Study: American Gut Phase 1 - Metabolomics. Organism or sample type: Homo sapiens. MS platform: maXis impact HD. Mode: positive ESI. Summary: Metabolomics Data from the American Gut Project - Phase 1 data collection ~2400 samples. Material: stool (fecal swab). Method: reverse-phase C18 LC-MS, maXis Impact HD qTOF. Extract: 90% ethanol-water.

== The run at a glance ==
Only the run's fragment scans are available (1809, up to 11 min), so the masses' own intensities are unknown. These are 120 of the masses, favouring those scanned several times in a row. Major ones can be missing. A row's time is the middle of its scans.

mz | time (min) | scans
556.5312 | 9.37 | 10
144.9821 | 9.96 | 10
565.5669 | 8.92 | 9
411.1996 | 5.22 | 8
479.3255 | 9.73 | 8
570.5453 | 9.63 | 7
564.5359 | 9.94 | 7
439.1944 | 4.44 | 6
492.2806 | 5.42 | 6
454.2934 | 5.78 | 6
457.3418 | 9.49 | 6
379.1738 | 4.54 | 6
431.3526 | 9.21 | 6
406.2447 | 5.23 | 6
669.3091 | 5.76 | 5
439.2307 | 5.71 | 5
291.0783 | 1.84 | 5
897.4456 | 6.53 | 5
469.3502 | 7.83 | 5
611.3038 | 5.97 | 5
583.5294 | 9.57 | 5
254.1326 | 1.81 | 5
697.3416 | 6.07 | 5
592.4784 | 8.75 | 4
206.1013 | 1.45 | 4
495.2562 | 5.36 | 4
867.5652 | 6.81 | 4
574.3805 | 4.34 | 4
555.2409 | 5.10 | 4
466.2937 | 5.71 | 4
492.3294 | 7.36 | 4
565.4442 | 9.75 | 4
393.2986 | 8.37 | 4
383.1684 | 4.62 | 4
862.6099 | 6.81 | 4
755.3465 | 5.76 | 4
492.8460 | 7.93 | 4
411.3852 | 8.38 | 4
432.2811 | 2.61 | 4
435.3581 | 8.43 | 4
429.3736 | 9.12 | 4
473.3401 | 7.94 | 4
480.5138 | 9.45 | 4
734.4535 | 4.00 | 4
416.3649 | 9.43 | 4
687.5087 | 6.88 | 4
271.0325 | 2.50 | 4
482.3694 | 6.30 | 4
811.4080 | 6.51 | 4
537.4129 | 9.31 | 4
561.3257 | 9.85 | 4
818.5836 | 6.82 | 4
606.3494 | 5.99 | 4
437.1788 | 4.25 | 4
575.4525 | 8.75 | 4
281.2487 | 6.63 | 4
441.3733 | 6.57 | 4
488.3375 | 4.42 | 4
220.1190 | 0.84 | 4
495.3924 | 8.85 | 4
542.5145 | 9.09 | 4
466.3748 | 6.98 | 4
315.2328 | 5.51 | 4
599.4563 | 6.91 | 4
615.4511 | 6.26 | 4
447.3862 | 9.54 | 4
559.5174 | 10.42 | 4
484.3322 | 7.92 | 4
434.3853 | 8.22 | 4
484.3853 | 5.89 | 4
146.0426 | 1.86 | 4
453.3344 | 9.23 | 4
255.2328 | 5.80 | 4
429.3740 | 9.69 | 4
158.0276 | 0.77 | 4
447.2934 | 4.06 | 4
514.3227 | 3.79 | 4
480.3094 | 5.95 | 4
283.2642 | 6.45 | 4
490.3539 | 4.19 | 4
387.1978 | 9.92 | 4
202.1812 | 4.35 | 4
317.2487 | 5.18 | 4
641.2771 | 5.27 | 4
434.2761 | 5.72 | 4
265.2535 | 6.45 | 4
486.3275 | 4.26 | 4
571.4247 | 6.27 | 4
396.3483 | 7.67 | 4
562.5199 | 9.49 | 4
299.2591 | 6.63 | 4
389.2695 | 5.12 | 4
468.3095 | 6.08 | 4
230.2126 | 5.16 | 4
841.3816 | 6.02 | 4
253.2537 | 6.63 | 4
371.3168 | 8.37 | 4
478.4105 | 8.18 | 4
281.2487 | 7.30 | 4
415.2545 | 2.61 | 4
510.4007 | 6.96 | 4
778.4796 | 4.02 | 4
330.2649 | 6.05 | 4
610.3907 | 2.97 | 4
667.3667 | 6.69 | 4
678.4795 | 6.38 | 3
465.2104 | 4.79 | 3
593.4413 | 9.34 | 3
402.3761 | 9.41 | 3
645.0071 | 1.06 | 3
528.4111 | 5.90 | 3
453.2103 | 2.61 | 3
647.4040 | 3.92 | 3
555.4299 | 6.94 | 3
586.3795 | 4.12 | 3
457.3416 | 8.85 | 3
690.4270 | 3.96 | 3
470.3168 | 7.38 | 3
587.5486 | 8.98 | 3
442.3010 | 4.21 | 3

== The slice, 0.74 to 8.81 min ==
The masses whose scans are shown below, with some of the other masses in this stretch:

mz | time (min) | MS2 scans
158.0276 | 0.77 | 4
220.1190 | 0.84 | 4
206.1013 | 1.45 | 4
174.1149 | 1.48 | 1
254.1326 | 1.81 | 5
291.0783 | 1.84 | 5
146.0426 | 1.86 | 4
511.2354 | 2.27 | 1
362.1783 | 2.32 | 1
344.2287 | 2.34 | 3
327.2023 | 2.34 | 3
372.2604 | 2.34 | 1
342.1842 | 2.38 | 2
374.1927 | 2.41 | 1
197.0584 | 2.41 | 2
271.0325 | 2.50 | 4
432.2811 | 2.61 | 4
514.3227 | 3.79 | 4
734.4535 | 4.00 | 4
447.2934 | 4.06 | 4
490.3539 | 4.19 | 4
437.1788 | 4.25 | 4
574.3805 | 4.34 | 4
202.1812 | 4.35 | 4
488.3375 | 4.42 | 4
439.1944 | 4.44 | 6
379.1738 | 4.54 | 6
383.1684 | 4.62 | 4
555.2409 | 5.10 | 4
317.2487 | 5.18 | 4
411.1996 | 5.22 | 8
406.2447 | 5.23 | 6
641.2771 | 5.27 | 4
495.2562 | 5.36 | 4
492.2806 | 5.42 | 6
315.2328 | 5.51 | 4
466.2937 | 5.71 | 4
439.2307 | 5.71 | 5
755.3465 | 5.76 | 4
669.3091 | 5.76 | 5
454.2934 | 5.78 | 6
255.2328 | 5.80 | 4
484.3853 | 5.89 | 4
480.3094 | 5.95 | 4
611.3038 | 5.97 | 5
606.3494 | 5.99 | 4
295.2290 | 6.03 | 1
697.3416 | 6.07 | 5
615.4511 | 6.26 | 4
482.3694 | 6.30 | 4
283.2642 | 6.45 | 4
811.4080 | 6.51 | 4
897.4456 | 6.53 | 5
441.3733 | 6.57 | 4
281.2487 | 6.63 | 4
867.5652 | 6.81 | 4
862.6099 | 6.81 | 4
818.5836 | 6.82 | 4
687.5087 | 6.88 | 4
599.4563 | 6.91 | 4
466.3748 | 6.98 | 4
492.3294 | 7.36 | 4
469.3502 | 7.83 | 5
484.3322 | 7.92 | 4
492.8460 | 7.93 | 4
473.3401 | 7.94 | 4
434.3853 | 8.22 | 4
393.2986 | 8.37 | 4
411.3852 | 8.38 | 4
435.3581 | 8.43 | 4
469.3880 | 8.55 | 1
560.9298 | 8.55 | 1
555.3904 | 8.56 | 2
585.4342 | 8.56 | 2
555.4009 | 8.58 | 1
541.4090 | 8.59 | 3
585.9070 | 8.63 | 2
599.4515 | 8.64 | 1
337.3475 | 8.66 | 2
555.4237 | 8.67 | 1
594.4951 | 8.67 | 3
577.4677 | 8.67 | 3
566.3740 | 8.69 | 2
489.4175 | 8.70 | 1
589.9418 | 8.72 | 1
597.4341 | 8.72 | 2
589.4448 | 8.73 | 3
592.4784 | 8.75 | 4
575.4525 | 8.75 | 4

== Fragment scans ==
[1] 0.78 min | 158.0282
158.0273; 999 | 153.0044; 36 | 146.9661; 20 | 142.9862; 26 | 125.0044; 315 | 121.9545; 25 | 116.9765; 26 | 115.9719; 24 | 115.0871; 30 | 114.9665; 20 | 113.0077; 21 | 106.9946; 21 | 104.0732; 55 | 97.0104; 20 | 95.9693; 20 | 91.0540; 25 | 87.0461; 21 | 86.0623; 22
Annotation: Unknown.

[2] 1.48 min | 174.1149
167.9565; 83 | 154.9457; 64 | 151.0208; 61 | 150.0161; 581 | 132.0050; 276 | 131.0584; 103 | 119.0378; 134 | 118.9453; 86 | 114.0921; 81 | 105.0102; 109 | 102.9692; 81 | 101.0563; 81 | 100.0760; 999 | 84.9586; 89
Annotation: Fragments with one fitting formula: 114.0921 C6H12NO+.

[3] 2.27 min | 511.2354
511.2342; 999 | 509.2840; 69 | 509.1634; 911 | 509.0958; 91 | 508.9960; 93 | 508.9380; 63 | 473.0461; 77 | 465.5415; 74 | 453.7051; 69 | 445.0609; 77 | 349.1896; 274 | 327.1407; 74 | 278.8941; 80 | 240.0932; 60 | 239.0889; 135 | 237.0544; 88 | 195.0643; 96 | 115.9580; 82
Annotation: Tentative composition C20H40NaO13+. Another ion of the same compound would help confirm this.

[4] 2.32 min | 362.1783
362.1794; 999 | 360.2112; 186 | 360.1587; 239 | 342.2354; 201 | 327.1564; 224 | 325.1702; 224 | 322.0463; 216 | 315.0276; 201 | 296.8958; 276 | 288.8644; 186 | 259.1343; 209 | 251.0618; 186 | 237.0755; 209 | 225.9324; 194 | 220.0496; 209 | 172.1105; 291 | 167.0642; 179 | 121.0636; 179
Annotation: Tentative composition C16H28NO8+. This scan alone may not settle the call. Some main peaks are unassigned, so the spectrum may be mixed.

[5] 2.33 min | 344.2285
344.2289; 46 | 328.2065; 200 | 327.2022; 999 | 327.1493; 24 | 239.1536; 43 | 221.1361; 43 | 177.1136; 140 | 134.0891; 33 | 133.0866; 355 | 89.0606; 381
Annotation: [M+NH4]+ of C14H30O8, probably heptaethylene glycol, OCCOCCOCCOCCOCCOCCOCCO. Confidence 0.89. Class: Organooxygen compounds. This scan alone may not settle the call.
Peak formulas, by exact mass: 177.1136 C11H15NO+•; 327.2022 C14H31O8+ loss of NH3; 344.2289 C14H34NO8+ precursor
Ranked candidates for C14H30O8 [M+NH4]+: heptaethylene glycol, OCCOCCOCCOCCOCCOCCOCCO: 89%; none of these: 11%

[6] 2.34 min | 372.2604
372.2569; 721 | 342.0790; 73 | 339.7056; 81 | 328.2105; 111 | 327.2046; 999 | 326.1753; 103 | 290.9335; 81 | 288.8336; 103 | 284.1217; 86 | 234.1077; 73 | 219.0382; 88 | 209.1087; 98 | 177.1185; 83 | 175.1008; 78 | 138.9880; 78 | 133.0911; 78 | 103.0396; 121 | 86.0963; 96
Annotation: Fragments with one fitting formula: 103.0396 C4H7O3+, 86.0963 C5H12N+.

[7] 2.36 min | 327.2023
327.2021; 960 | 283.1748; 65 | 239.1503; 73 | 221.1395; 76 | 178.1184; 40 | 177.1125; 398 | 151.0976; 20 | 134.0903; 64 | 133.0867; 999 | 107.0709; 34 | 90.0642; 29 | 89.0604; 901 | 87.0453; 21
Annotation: Elutes with scan 5, and together they fit one molecule, C14H30O8, as [M+NH4]+ there and [M+H]+ here. The ion is then C14H31O8+.
Peak formulas, by exact mass: 89.0604 C4H9O2+; 177.1125 C8H17O4+ loss of C6H14O4; 283.1748 C12H27O7+ loss of C2H4O; 327.2021 C14H31O8+ precursor

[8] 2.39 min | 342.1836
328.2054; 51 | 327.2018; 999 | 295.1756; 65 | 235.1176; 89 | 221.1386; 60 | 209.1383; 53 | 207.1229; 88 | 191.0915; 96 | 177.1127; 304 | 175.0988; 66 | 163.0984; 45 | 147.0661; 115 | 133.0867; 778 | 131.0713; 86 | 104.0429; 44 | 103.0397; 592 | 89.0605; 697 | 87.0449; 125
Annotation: Likely magnesium adduct ion: MgC18H28N3S+. Confidence 0.64.

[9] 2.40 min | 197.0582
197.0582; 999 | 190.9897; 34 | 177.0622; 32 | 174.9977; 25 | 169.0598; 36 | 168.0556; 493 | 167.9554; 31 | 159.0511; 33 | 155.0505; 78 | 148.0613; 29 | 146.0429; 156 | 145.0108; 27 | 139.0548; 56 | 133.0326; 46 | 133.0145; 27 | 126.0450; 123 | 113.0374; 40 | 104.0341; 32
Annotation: Fragments with one fitting formula: 104.0341 C3H6NO3+.

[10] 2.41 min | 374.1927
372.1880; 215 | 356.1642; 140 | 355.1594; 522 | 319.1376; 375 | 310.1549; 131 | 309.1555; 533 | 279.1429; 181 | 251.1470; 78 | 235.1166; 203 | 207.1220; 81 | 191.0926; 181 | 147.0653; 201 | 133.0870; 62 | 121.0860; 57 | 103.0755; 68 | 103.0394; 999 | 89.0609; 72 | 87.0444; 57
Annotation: Fragments with one fitting formula: 121.0860 C5H13O3+, 103.0755 C5H11O2+, 103.0394 C4H7O3+, 87.0444 C4H7O2+.

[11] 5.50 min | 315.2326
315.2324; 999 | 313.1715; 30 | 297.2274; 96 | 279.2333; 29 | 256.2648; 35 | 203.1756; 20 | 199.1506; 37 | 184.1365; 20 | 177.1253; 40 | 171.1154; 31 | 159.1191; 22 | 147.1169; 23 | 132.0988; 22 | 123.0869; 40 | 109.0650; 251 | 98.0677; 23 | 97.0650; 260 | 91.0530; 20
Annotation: Tentatively progesterone, CC(=O)C1CCC2C3CCC4=CC(=O)CCC4(C)C3CCC12C or a related isomer (C21H30O2, [M+H]+). Confidence 0.56. Class: Steroids and steroid derivatives.
Peak formulas, by exact mass: 97.0650 C6H9O+; 109.0650 C7H9O+; 147.1169 C11H15+ loss of C10H16O2; 315.2324 C21H31O2+ precursor
Ranked candidates for C21H30O2 [M+H]+: progesterone, CC(=O)C1CCC2C3CCC4=CC(=O)CCC4(C)C3CCC12C: 26%; CC1C=CC2C3CCC4=CC(=O)CCC4(C)C3CCC2(C)C1O: 6%; C=COC1CCC2C3CCC4=CC(=O)CCC4(C)C3CCC12C: 5%; Vinyltestosterone, C=CC1(O)CCC2C3CCC4=CC(=O)CCC4(C)C3CCC21C: 4%; none of these: 59%

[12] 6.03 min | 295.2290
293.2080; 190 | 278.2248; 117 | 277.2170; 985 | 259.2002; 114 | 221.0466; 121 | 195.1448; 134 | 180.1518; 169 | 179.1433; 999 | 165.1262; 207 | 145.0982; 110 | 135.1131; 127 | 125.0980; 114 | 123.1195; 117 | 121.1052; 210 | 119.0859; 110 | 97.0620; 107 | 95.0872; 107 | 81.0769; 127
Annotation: Precursor loses H2O to 277.2170. Fragments with one fitting formula: 119.0859 C9H11+.

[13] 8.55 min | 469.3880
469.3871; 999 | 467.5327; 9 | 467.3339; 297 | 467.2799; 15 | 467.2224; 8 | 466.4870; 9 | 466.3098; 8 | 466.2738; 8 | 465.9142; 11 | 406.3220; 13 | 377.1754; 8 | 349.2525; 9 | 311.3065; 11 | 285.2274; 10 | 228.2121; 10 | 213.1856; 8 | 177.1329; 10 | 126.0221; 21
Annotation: Tentative composition C26H54NaO5+. Another ion of the same compound would help confirm this.

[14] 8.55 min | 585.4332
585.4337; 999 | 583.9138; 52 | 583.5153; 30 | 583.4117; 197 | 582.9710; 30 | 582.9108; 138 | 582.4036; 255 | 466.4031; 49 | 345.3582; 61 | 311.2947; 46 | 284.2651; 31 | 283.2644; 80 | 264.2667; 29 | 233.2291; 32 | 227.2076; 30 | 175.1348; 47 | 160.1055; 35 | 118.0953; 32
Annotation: Tentative composition C31H62NaO8+. This scan alone may not settle the call.

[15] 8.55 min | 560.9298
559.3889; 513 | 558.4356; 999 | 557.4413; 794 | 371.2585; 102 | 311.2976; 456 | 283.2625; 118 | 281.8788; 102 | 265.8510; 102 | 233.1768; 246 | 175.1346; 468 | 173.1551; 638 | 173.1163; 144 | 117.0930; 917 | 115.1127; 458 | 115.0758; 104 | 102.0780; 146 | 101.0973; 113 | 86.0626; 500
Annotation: Fragments with one fitting formula: 115.0758 C6H11O2+.

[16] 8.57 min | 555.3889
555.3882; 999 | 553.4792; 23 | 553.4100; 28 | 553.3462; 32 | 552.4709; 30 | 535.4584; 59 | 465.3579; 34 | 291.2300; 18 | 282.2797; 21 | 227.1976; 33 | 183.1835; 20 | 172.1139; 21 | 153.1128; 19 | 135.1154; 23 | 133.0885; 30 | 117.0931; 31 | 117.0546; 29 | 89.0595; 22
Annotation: Fragments with one fitting formula: 153.1128 C7H13N4+, 117.0546 C5H9O3+, 89.0595 C4H9O2+. Commonly read as 89.0595 (polyethylene glycol unit), though other structures fit.

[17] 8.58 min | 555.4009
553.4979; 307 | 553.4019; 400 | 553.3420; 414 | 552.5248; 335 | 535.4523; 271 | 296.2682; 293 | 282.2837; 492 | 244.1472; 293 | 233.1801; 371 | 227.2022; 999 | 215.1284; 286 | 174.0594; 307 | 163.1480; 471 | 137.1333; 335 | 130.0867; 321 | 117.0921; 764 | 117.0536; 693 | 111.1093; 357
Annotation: Fragments with one fitting formula: 163.1480 C12H19+, 130.0867 C6H12NO2+, 117.0536 C5H9O3+.

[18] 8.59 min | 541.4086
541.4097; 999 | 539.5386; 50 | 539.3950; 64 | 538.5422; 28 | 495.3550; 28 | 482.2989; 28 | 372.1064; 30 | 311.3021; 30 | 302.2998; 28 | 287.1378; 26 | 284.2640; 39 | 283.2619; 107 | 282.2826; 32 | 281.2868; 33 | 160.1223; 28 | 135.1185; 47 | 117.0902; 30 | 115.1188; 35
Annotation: Tentative composition C29H58NaO7+. Another ion of the same compound would help confirm this.

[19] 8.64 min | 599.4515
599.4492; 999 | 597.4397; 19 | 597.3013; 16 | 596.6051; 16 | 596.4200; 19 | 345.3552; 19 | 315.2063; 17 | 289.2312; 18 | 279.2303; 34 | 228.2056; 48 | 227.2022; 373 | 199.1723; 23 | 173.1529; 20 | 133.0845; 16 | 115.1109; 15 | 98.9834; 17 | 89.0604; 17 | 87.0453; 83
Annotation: Tentative composition C32H64NaO8+. Another ion of the same compound would help confirm this.

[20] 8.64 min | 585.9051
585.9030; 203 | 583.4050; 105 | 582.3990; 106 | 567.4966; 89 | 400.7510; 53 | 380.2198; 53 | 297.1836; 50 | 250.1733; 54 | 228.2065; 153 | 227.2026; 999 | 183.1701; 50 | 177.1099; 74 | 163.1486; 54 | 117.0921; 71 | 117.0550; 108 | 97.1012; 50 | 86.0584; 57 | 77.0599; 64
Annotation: Fragments with one fitting formula: 163.1486 C12H19+, 117.0550 C5H9O3+, 97.1012 C7H13+, 77.0599 C3H9O2+.

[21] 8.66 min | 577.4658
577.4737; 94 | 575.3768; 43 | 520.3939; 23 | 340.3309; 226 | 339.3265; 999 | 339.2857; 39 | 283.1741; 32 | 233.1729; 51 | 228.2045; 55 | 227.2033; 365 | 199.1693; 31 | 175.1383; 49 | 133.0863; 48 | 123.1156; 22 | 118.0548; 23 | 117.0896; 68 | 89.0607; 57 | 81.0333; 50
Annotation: Tentative composition C32H65O8+. This scan alone may not settle the call. Confidence 0.79.
Peak formulas, by exact mass: 81.0333 C5H5O+; 233.1729 C12H25O4+; 339.3265 C22H43O2+

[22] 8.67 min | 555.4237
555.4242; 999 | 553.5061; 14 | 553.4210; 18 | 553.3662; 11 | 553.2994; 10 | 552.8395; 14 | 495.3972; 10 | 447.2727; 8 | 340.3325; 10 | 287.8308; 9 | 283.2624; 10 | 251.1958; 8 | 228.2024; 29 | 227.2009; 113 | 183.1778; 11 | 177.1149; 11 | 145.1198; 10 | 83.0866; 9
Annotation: Tentative composition C30H60NaO7+. This scan alone may not settle the call. Confidence 0.74.
Peak formulas, by exact mass: 227.2009 C14H27O2+; 283.2624 C18H35O2+; 555.4242 C30H60NaO7+ precursor

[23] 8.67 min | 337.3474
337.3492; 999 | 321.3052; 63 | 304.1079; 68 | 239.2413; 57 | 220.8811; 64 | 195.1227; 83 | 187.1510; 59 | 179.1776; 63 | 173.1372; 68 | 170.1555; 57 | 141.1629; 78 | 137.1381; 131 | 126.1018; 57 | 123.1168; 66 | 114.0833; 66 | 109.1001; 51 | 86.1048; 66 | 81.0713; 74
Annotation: Fragments with one fitting formula: 141.1629 C10H21+, 126.1018 C6H12N3+, 123.1168 C9H15+, 109.1001 C8H13+.

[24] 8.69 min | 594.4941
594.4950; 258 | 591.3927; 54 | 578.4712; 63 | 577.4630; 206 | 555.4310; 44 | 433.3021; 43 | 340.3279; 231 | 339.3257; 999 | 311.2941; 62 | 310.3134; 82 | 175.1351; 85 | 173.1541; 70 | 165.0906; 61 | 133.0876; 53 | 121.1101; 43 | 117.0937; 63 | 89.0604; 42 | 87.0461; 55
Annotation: Likely formula C32H64O8 ([M+NH4]+, ion C32H68NO8+). Some main peaks are unassigned, so the spectrum may be mixed.

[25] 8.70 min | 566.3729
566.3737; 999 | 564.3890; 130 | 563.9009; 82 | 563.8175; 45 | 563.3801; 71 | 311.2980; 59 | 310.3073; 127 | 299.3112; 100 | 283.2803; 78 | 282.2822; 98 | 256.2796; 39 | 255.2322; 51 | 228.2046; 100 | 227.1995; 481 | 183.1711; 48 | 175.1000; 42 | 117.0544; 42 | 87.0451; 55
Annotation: Fragments with one fitting formula: 117.0544 C5H9O3+.

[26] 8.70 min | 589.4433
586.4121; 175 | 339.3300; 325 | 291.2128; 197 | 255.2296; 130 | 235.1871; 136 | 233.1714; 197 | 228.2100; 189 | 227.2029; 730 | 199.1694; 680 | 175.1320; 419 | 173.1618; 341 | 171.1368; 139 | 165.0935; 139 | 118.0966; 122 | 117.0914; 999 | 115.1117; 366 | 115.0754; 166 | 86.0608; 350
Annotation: Tentative composition C36H61O6+. This scan alone may not settle the call.

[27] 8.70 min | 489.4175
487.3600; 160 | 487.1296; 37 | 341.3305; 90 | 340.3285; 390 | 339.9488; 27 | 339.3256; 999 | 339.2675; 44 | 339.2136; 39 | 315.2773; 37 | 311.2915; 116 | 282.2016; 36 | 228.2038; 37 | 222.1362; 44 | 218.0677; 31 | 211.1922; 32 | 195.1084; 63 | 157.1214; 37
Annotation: Tentative composition C28H57O6+. This scan alone may not settle the call. Confidence 0.73.
Peak formulas, by exact mass: 339.3256 C22H43O2+ loss of C6H14O4

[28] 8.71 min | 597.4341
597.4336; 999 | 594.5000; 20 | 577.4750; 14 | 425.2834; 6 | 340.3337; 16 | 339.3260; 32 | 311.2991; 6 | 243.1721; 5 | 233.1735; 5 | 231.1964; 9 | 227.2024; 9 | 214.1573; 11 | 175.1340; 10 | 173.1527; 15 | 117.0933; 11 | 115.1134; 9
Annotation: Tentative composition C32H62NaO8+. Another ion of the same compound would help confirm this. Confidence 0.77.
Peak formulas, by exact mass: 173.1527 C10H21O2+; 231.1964 C13H27O3+; 233.1735 C12H25O4+; 339.3260 C22H43O2+; 597.4336 C32H62NaO8+ precursor

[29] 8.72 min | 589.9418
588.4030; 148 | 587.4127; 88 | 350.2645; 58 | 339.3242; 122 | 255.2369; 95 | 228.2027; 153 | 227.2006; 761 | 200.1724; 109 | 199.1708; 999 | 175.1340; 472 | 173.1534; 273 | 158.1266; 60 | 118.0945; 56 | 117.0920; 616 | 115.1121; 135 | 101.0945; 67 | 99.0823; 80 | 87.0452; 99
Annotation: Fragments with one fitting formula: 115.1121 C7H15O+.

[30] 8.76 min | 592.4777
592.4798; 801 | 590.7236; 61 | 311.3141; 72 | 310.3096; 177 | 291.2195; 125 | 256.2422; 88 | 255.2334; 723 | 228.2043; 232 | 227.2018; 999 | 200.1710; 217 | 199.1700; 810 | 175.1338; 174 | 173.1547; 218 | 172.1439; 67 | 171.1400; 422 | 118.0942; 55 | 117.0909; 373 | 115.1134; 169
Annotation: Tentative composition C32H66NO8+. Another ion of the same compound would help confirm this.

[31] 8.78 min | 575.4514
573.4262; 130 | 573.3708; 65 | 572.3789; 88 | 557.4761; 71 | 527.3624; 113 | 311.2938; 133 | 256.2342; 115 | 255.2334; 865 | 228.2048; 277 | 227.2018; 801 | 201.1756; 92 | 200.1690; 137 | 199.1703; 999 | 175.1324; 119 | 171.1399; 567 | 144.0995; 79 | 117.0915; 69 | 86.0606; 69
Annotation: Tentative composition C32H63O8+. This scan alone may not settle the call.

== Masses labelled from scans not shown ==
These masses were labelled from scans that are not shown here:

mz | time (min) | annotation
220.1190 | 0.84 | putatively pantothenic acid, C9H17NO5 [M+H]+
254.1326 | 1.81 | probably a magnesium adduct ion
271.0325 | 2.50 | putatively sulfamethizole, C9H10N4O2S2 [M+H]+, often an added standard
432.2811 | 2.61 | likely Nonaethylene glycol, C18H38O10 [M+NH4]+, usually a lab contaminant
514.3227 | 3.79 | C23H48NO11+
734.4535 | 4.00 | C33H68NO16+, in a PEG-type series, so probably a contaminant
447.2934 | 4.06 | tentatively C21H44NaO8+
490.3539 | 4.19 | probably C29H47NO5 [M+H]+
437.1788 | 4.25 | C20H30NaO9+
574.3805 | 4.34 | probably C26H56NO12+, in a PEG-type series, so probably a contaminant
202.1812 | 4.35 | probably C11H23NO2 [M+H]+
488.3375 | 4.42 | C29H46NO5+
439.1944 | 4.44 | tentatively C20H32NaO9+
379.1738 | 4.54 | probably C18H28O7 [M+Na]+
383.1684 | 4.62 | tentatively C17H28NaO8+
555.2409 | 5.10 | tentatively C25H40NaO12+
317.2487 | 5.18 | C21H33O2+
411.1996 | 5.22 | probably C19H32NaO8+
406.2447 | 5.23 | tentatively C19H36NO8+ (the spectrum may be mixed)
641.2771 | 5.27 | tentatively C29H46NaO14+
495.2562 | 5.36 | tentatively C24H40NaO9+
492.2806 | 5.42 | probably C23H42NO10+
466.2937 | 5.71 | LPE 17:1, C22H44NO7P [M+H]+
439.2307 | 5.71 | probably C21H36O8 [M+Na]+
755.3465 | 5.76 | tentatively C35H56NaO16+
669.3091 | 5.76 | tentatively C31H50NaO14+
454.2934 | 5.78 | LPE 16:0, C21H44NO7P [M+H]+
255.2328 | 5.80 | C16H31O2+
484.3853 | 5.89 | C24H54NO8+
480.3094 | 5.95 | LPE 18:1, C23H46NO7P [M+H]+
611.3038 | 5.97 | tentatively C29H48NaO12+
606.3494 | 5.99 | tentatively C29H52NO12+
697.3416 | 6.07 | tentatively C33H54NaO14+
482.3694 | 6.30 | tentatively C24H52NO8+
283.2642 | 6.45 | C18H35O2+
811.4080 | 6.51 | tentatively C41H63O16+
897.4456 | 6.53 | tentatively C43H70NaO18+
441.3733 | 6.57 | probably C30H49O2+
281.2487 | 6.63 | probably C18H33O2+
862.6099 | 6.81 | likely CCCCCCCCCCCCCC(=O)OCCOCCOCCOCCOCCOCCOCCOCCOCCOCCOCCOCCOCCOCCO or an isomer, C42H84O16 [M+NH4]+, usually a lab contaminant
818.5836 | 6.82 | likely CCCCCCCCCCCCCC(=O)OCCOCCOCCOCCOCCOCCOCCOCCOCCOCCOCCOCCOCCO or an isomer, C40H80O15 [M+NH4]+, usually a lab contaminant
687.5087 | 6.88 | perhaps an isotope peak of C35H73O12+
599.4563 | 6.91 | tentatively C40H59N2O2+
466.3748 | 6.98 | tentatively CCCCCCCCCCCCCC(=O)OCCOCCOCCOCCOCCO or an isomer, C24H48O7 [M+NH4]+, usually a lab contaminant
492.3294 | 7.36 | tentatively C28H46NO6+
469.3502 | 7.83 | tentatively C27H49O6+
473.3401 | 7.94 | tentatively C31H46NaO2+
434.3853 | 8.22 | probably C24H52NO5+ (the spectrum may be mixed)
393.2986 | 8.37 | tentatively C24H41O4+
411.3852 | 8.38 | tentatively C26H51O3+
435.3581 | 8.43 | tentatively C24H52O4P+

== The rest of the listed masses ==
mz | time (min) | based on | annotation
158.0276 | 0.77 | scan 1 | unknown
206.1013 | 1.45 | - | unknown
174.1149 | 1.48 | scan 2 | unknown
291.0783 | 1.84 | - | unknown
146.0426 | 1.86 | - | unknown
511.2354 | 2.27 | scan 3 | tentatively C20H40NaO13+
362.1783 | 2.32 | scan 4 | tentatively C16H28NO8+ (the spectrum may be mixed)
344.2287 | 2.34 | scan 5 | likely heptaethylene glycol, C14H30O8 [M+NH4]+, usually a lab contaminant
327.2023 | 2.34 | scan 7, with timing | probably [M+H]+ of the molecule that gives 344.2287 (likely heptaethylene glycol), usually a lab contaminant
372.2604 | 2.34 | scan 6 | unknown
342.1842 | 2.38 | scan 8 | probably a magnesium adduct ion, in a PEG-type series, so probably a contaminant
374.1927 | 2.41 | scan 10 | unknown
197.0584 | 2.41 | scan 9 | unknown
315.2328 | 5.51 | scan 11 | tentatively progesterone or an isomer, C21H30O2 [M+H]+
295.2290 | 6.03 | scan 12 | unknown
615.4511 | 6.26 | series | probably a PEG-type polymer or detergent, one of a series 44.026 Da apart in neutral mass
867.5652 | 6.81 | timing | probably [M+Na]+ of the molecule that gives 862.6099 (C42H84O16), usually a lab contaminant
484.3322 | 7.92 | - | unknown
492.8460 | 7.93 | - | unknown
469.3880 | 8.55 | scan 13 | tentatively C26H54NaO5+
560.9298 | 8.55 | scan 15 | unknown
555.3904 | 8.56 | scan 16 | unknown
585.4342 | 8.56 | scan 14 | tentatively C31H62NaO8+
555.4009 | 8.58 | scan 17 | unknown
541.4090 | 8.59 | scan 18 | tentatively C29H58NaO7+
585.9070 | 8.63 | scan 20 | unknown
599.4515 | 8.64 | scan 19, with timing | probably [M+Na]+ of the molecule that gives 594.4951 (C32H64O8)
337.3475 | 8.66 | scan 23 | unknown
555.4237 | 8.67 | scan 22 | tentatively C30H60NaO7+
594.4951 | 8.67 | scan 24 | probably C32H64O8 [M+NH4]+ (the spectrum may be mixed)
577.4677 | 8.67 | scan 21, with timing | probably [M+H]+ of the molecule that gives 594.4951 (C32H64O8)
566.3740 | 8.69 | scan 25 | unknown
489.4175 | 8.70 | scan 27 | tentatively C28H57O6+
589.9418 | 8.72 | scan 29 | unknown
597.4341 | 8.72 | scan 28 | tentatively C32H62NaO8+
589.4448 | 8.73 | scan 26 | tentatively C36H61O6+
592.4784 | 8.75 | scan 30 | tentatively C32H66NO8+
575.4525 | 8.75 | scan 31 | tentatively C32H63O8+

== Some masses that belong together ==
- At 2.34 min, 2 masses probably come from one molecule, likely heptaethylene glycol (C14H30O8), usually a lab contaminant: 344.2287 [M+NH4]+ and 327.2023 [M+H]+.
- At 6.81 min, 2 masses probably come from one molecule, likely CCCCCCCCCCCCCC(=O)OCCOCCOCCOCCOCCOCCOCCOCCOCCOCCOCCOCCOCCOCCO or an isomer (C42H84O16), usually a lab contaminant: 862.6099 [M+NH4]+ and 867.5652 [M+Na]+.
- At 8.67 min, 3 masses probably come from one molecule, C32H64O8: 594.4951 [M+NH4]+, 577.4677 [M+H]+ and 599.4515 [M+Na]+.